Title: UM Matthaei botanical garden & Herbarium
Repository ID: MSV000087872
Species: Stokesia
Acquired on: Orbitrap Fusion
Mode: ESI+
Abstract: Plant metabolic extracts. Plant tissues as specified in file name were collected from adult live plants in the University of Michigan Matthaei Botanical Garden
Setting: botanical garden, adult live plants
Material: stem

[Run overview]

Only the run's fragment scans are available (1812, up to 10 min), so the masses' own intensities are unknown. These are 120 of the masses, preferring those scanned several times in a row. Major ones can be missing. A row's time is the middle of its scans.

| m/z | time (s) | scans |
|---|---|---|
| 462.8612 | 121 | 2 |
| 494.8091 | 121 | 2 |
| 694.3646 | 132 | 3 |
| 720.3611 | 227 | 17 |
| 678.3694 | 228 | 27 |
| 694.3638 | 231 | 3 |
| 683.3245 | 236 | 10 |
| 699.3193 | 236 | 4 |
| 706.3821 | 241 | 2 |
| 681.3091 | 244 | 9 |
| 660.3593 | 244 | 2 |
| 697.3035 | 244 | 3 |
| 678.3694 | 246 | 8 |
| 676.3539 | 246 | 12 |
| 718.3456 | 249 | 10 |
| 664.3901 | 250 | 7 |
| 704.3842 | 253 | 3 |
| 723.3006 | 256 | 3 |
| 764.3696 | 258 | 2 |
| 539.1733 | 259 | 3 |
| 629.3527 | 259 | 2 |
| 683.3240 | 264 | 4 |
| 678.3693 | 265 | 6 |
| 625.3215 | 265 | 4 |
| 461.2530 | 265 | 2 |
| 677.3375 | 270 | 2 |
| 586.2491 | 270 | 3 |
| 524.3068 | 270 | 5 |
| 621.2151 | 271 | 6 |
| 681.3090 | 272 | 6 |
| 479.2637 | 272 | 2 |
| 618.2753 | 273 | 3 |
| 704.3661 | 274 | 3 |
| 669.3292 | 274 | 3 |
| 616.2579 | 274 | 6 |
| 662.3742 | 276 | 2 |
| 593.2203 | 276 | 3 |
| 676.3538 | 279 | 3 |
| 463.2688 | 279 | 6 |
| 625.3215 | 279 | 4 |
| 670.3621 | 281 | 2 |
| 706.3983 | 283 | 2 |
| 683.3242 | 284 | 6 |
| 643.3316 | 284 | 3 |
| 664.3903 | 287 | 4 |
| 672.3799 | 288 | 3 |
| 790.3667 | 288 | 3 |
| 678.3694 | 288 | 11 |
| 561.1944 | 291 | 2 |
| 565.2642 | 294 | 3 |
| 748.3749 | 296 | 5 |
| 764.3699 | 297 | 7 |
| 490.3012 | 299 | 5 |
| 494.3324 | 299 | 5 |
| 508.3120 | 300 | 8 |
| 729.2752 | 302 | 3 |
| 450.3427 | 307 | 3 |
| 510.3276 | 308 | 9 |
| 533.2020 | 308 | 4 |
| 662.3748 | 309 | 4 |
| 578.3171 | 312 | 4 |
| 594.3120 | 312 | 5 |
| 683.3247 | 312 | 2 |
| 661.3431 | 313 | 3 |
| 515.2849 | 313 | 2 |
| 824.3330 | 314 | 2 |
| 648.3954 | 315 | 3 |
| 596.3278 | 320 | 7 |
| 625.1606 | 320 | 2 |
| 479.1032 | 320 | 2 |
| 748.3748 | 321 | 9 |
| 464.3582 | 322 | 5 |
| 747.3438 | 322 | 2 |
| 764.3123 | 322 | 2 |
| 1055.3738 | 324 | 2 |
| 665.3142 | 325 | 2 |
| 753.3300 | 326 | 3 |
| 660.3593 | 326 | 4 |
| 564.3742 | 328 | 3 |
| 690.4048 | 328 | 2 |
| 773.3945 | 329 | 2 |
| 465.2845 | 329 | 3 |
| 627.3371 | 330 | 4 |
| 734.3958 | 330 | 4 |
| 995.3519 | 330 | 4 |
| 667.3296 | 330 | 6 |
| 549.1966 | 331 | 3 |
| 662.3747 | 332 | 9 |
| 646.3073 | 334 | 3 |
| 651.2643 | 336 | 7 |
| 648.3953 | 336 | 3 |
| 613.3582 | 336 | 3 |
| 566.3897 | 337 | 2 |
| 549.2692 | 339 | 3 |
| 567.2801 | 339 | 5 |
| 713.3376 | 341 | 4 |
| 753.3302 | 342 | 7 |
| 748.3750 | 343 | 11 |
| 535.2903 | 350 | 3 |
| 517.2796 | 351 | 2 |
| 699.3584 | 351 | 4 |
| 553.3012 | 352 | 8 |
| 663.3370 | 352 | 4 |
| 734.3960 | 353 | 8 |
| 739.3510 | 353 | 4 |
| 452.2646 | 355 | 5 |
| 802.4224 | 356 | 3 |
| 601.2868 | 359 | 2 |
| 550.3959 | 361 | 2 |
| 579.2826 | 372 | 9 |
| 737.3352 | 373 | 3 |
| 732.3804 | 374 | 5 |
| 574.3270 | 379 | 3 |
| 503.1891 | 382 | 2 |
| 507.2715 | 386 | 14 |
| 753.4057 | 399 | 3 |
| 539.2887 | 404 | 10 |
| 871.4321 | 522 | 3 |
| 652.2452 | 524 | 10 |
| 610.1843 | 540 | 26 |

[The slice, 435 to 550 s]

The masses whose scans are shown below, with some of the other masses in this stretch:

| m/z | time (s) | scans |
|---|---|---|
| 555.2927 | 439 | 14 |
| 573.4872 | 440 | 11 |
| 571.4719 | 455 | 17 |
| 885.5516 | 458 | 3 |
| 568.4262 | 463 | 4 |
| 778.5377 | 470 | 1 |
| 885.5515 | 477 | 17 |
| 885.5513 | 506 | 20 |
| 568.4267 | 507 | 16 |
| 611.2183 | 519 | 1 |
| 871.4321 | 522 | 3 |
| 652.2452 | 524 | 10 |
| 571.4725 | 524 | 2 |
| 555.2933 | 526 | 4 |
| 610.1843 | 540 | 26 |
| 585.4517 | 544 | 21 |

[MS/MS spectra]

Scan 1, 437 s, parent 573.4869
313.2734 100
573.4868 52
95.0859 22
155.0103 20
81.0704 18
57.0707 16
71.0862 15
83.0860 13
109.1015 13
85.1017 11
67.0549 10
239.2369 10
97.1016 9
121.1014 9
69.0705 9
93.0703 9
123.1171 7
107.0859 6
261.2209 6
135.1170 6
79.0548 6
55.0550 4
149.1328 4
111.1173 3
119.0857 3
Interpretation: Composition C37H65O4+; not identified further. Confidence 0.96. Likely class: Glycerolipids. This scan alone may not settle the call.
Annotated peaks: m/z 55.0550 C4H7+ | m/z 57.0707 C4H9+ | m/z 67.0549 C5H7+ | m/z 69.0705 C5H9+ | m/z 71.0862 C5H11+ | m/z 79.0548 C6H7+ | m/z 81.0704 C6H9+ | m/z 83.0860 C6H11+ | m/z 85.1017 C6H13+ | m/z 93.0703 C7H9+ | m/z 95.0859 C7H11+ | m/z 97.1016 C7H13+ | m/z 107.0859 C8H11+ | m/z 109.1015 C8H13+ | m/z 121.1014 C9H13+ | m/z 123.1171 C9H15+ | m/z 135.1170 C10H15+ | m/z 239.2369 C16H31O+ | m/z 261.2209 C18H29O+ | m/z 313.2734 C19H37O3+ | m/z 573.4868 C37H65O4+ (precursor)

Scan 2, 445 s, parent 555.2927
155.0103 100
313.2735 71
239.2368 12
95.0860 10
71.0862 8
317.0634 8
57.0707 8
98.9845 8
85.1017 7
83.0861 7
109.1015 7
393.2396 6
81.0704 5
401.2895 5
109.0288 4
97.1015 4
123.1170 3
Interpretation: A weak lead: LPI 16:0, C25H49O12P, [M+H-H2O]+. Confidence 0.68.
Annotated peaks: m/z 57.0707 C4H9+ | m/z 71.0862 C5H11+ | m/z 81.0704 C6H9+ | m/z 83.0861 C6H11+ | m/z 85.1017 C6H13+ | m/z 95.0860 C7H11+ | m/z 98.9845 H4O4P+ | m/z 109.0288 C6H5O2+ | m/z 109.1015 C8H13+ | m/z 155.0103 C3H8O5P+ | m/z 239.2368 C16H31O+ | m/z 313.2735 C19H37O3+ | m/z 317.0634 C9H18O10P+ | m/z 393.2396 C19H38O6P+ | m/z 401.2895 C22H41O6+

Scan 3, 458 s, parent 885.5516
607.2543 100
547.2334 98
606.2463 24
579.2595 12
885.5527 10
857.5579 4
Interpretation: Tentatively Pheophytin-b, C=Cc1c(C)c2cc3nc(c4c5[nH]c(cc6nc(cc1[nH]2)C(C=O)=C6CC)c(C)c5C(=O)C4C(=O)OC)C(CCC(=O)OCC=C(C)CCCC(C)CCCC(C)CCCC(C)C)C3C or a related isomer (C55H72N4O6, [M+H]+). Confidence 0.67. Likely class: Tetrapyrroles and derivatives.
Annotated peaks: m/z 547.2334 C33H31N4O4+ | m/z 579.2595 C34H35N4O5+ | m/z 606.2463 C35H34N4O6+• | m/z 607.2543 C35H35N4O6+ | m/z 857.5579 C54H73N4O5+ (loss of CO) | m/z 885.5527 C55H73N4O6+ (precursor)

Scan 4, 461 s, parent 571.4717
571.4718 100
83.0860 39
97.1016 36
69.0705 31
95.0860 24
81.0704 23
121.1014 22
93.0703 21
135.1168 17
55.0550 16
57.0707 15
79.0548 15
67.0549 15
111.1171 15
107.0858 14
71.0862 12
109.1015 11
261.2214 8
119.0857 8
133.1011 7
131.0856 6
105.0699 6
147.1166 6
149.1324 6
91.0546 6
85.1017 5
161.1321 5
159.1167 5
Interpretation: Best ion formula, uncertain: C37H63O4+.
Annotated peaks: m/z 55.0550 C4H7+ | m/z 57.0707 C4H9+ | m/z 67.0549 C5H7+ | m/z 69.0705 C5H9+ | m/z 71.0862 C5H11+ | m/z 79.0548 C6H7+ | m/z 81.0704 C6H9+ | m/z 83.0860 C6H11+ | m/z 85.1017 C6H13+ | m/z 91.0546 C7H7+ | m/z 93.0703 C7H9+ | m/z 95.0860 C7H11+ | m/z 97.1016 C7H13+ | m/z 105.0699 C8H9+ | m/z 107.0858 C8H11+ | m/z 109.1015 C8H13+ | m/z 111.1171 C8H15+ | m/z 119.0857 C9H11+ | m/z 121.1014 C9H13+ | m/z 131.0856 C10H11+ | m/z 133.1011 C10H13+ | m/z 135.1168 C10H15+ | m/z 147.1166 C11H15+ | m/z 149.1324 C11H17+ | m/z 159.1167 C12H15+ | m/z 161.1321 C12H17+ | m/z 261.2214 C18H29O+ | m/z 571.4718 C37H63O4+ (precursor)

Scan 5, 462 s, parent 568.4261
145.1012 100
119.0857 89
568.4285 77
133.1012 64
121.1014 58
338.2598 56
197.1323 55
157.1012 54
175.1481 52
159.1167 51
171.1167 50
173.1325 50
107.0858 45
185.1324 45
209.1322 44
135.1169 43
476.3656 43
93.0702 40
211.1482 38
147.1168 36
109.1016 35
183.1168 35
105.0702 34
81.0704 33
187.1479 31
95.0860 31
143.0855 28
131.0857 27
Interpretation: Best ion formula, uncertain: C40H55O2+. The selected precursor is its M+1 isotope peak. Confidence 0.85.

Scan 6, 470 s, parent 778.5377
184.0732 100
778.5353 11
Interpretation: C44H77NO8P+; most likely C44H76NO8P as [M+H]+. No structure assigned. Confidence 0.95. Likely class: Glycerophospholipids.
Annotated peaks: m/z 184.0732 C5H15NO4P+ | m/z 778.5353 C44H77NO8P+ (precursor)

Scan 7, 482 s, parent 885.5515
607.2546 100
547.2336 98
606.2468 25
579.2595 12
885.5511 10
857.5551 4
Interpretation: Tentatively Pheophytin-b, C=Cc1c(C)c2cc3nc(c4c5[nH]c(cc6nc(cc1[nH]2)C(C=O)=C6CC)c(C)c5C(=O)C4C(=O)OC)C(CCC(=O)OCC=C(C)CCCC(C)CCCC(C)CCCC(C)C)C3C or a related isomer (C55H72N4O6, [M+H]+). Confidence 0.67. Likely class: Tetrapyrroles and derivatives.
Annotated peaks: m/z 547.2336 C33H31N4O4+ | m/z 579.2595 C34H35N4O5+ | m/z 606.2468 C35H34N4O6+• | m/z 607.2546 C35H35N4O6+ | m/z 857.5551 C54H73N4O5+ (loss of CO) | m/z 885.5511 C55H73N4O6+ (precursor)

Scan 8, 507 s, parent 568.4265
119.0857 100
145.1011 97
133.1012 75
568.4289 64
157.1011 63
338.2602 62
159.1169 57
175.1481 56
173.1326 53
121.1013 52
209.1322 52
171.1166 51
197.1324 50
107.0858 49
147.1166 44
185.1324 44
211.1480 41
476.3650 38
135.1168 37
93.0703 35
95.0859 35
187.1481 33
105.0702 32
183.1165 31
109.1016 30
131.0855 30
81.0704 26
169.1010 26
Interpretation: Small ions: 173.1326 C13H17+, 171.1166 C13H15+, 169.1010 C13H13+, 159.1169 C12H15+, 157.1011 C12H13+, 147.1166 C11H15+, 145.1011 C11H13+, 135.1168 C10H15+, 133.1012 C10H13+, 131.0855 C10H11+, 121.1013 C9H13+, 119.0857 C9H11+, 109.1016 C8H13+, 107.0858 C8H11+, 105.0702 C8H9+, 95.0859 C7H11+, 93.0703 C7H9+, 81.0704 C6H9+. Formula candidates: C38H54N3O+, score 0.16. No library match.

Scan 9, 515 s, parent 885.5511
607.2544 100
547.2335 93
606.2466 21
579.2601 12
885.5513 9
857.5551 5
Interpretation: Tentatively Pheophytin-b, C=Cc1c(C)c2cc3nc(c4c5[nH]c(cc6nc(cc1[nH]2)C(C=O)=C6CC)c(C)c5C(=O)C4C(=O)OC)C(CCC(=O)OCC=C(C)CCCC(C)CCCC(C)CCCC(C)C)C3C or a related isomer (C55H72N4O6, [M+H]+). Confidence 0.67. Likely class: Tetrapyrroles and derivatives.
Annotated peaks: m/z 547.2335 C33H31N4O4+ | m/z 579.2601 C34H35N4O5+ | m/z 606.2466 C35H34N4O6+• | m/z 607.2544 C35H35N4O6+ | m/z 857.5551 C54H73N4O5+ (loss of CO) | m/z 885.5513 C55H73N4O6+ (precursor)

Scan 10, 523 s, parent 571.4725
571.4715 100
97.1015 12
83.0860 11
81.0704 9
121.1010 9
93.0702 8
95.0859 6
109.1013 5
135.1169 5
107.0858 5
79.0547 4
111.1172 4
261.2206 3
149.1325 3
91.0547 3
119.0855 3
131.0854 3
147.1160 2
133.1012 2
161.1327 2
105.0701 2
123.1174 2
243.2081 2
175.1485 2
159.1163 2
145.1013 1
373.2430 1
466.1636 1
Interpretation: Best ion formula, uncertain: C37H63O4+.
Annotated peaks: m/z 79.0547 C6H7+ | m/z 81.0704 C6H9+ | m/z 83.0860 C6H11+ | m/z 91.0547 C7H7+ | m/z 93.0702 C7H9+ | m/z 95.0859 C7H11+ | m/z 97.1015 C7H13+ | m/z 105.0701 C8H9+ | m/z 107.0858 C8H11+ | m/z 109.1013 C8H13+ | m/z 111.1172 C8H15+ | m/z 119.0855 C9H11+ | m/z 121.1010 C9H13+ | m/z 123.1174 C9H15+ | m/z 131.0854 C10H11+ | m/z 133.1012 C10H13+ | m/z 135.1169 C10H15+ | m/z 145.1013 C11H13+ | m/z 147.1160 C11H15+ | m/z 149.1325 C11H17+ | m/z 159.1163 C12H15+ | m/z 161.1327 C12H17+ | m/z 175.1485 C13H19+ | m/z 261.2206 C18H29O+ | m/z 571.4715 C37H63O4+ (precursor)

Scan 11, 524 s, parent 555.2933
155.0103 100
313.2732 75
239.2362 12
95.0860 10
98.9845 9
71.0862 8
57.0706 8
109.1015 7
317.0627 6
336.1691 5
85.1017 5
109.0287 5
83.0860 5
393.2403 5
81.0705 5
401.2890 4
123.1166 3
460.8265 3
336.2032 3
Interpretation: [M+H-H2O]+ of LPI 16:0, C25H49O12P. Confidence 0.91.
Annotated peaks: m/z 57.0706 C4H9+ | m/z 71.0862 C5H11+ | m/z 81.0705 C6H9+ | m/z 83.0860 C6H11+ | m/z 85.1017 C6H13+ | m/z 95.0860 C7H11+ | m/z 98.9845 H4O4P+ | m/z 109.0287 C6H5O2+ | m/z 109.1015 C8H13+ | m/z 155.0103 C3H8O5P+ | m/z 239.2362 C16H31O+ | m/z 313.2732 C19H37O3+ | m/z 317.0627 C9H18O10P+ | m/z 393.2403 C19H38O6P+ | m/z 401.2890 C22H41O6+

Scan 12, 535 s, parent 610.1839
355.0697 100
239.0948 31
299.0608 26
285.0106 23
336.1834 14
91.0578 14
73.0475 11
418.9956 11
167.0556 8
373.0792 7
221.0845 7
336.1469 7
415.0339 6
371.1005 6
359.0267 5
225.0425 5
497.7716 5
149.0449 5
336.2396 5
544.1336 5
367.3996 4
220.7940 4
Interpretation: Reads as siloxane background ion. Confidence 0.95.

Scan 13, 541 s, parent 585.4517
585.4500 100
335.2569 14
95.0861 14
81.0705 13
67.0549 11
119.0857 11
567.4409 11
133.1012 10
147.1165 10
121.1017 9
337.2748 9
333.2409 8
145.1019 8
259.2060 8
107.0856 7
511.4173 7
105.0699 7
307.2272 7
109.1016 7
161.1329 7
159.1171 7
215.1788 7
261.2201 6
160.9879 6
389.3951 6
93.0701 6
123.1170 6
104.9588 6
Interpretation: Best ion formula, uncertain: C37H61O5+. Confidence 0.84.
Annotated peaks: m/z 67.0549 C5H7+ | m/z 81.0705 C6H9+ | m/z 93.0701 C7H9+ | m/z 95.0861 C7H11+ | m/z 105.0699 C8H9+ | m/z 107.0856 C8H11+ | m/z 109.1016 C8H13+ | m/z 119.0857 C9H11+ | m/z 121.1017 C9H13+ | m/z 123.1170 C9H15+ | m/z 133.1012 C10H13+ | m/z 145.1019 C11H13+ | m/z 147.1165 C11H15+ | m/z 159.1171 C12H15+ | m/z 161.1329 C12H17+ | m/z 215.1788 C16H23+ | m/z 259.2060 C18H27O+ | m/z 307.2272 C19H31O3+ | m/z 335.2569 C21H35O3+ | m/z 337.2748 C21H37O3+ | m/z 511.4173 C34H55O3+ (loss of C3H6O2) | m/z 567.4409 C37H59O4+ (loss of H2O) | m/z 585.4500 C37H61O5+ (precursor)

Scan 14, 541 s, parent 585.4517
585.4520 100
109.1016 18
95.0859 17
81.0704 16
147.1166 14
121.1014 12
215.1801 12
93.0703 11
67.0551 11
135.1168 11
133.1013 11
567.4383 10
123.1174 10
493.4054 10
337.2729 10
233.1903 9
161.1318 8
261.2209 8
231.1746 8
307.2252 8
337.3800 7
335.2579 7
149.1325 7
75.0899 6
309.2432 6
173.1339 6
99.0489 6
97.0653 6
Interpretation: Composition C37H61O5+; not identified further. Confidence 0.96.
Annotated peaks: m/z 67.0551 C5H7+ | m/z 81.0704 C6H9+ | m/z 93.0703 C7H9+ | m/z 95.0859 C7H11+ | m/z 97.0653 C6H9O+ | m/z 109.1016 C8H13+ | m/z 121.1014 C9H13+ | m/z 123.1174 C9H15+ | m/z 133.1013 C10H13+ | m/z 135.1168 C10H15+ | m/z 147.1166 C11H15+ | m/z 149.1325 C11H17+ | m/z 161.1318 C12H17+ | m/z 215.1801 C16H23+ | m/z 231.1746 C16H23O+ | m/z 233.1903 C16H25O+ | m/z 261.2209 C18H29O+ | m/z 309.2432 C19H33O3+ | m/z 335.2579 C21H35O3+ | m/z 337.2729 C21H37O3+ | m/z 493.4054 C34H53O2+ (loss of C3H8O3) | m/z 585.4520 C37H61O5+ (precursor)

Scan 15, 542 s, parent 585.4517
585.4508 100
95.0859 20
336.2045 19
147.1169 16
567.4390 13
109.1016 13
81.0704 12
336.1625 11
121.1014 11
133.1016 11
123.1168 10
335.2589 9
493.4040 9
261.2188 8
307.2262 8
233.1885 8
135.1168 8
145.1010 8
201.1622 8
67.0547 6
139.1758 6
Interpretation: Composition C37H61O5+; not identified further. Confidence 0.93.
Annotated peaks: m/z 67.0547 C5H7+ | m/z 81.0704 C6H9+ | m/z 95.0859 C7H11+ | m/z 109.1016 C8H13+ | m/z 121.1014 C9H13+ | m/z 123.1168 C9H15+ | m/z 133.1016 C10H13+ | m/z 135.1168 C10H15+ | m/z 145.1010 C11H13+ | m/z 147.1169 C11H15+ | m/z 307.2262 C19H31O3+ | m/z 335.2589 C21H35O3+ | m/z 493.4040 C34H53O2+ (loss of C3H8O3) | m/z 567.4390 C37H59O4+ (loss of H2O) | m/z 585.4508 C37H61O5+ (precursor)

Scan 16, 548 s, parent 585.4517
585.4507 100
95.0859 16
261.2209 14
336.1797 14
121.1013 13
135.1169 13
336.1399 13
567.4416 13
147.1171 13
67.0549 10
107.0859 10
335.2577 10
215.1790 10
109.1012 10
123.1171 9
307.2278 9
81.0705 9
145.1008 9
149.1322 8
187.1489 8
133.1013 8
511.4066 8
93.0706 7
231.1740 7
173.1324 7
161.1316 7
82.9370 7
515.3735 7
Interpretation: Composition C37H61O5+; not identified further. Confidence 0.99.
Annotated peaks: m/z 67.0549 C5H7+ | m/z 81.0705 C6H9+ | m/z 93.0706 C7H9+ | m/z 95.0859 C7H11+ | m/z 107.0859 C8H11+ | m/z 109.1012 C8H13+ | m/z 121.1013 C9H13+ | m/z 123.1171 C9H15+ | m/z 133.1013 C10H13+ | m/z 135.1169 C10H15+ | m/z 145.1008 C11H13+ | m/z 147.1171 C11H15+ | m/z 149.1322 C11H17+ | m/z 173.1324 C13H17+ | m/z 187.1489 C14H19+ | m/z 215.1790 C16H23+ | m/z 231.1740 C16H23O+ | m/z 261.2209 C18H29O+ | m/z 307.2278 C19H31O3+ | m/z 335.2577 C21H35O3+ | m/z 515.3735 C32H51O5+ (loss of C5H10) | m/z 567.4416 C37H59O4+ (loss of H2O) | m/z 585.4507 C37H61O5+ (precursor)

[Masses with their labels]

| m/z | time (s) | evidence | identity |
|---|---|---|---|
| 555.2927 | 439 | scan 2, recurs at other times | tentatively LPI 16:0, C25H49O12P [M+H-H2O]+ (perhaps background, or a peak's tail) |
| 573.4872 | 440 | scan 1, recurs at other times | probably C37H65O4+ (perhaps background, or a peak's tail) |
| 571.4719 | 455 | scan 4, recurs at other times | tentatively C37H63O4+ (perhaps background, or a peak's tail) |
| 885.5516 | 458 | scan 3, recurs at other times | tentatively Pheophytin-b or an isomer, C55H72N4O6 [M+H]+ (perhaps background, or a peak's tail) |
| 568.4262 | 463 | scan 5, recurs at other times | perhaps an isotope peak of C40H55O2+ (perhaps background, or a peak's tail) |
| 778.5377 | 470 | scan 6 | probably C44H76NO8P [M+H]+ |
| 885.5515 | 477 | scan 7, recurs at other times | tentatively Pheophytin-b or an isomer, C55H72N4O6 [M+H]+ (perhaps background, or a peak's tail) |
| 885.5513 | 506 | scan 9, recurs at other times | tentatively Pheophytin-b or an isomer, C55H72N4O6 [M+H]+ (perhaps background, or a peak's tail) |
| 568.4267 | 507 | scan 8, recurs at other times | unknown (perhaps background, or a peak's tail) |
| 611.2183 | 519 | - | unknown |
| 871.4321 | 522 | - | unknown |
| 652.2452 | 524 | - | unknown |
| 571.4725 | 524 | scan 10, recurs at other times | tentatively C37H63O4+ (perhaps background, or a peak's tail) |
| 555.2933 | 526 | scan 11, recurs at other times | LPI 16:0, C25H49O12P [M+H-H2O]+ (perhaps background, or a peak's tail) |
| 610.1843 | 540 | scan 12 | probably a siloxane background ion |
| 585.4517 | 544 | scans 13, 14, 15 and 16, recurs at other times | tentatively C37H61O5+ (perhaps background, or a peak's tail) |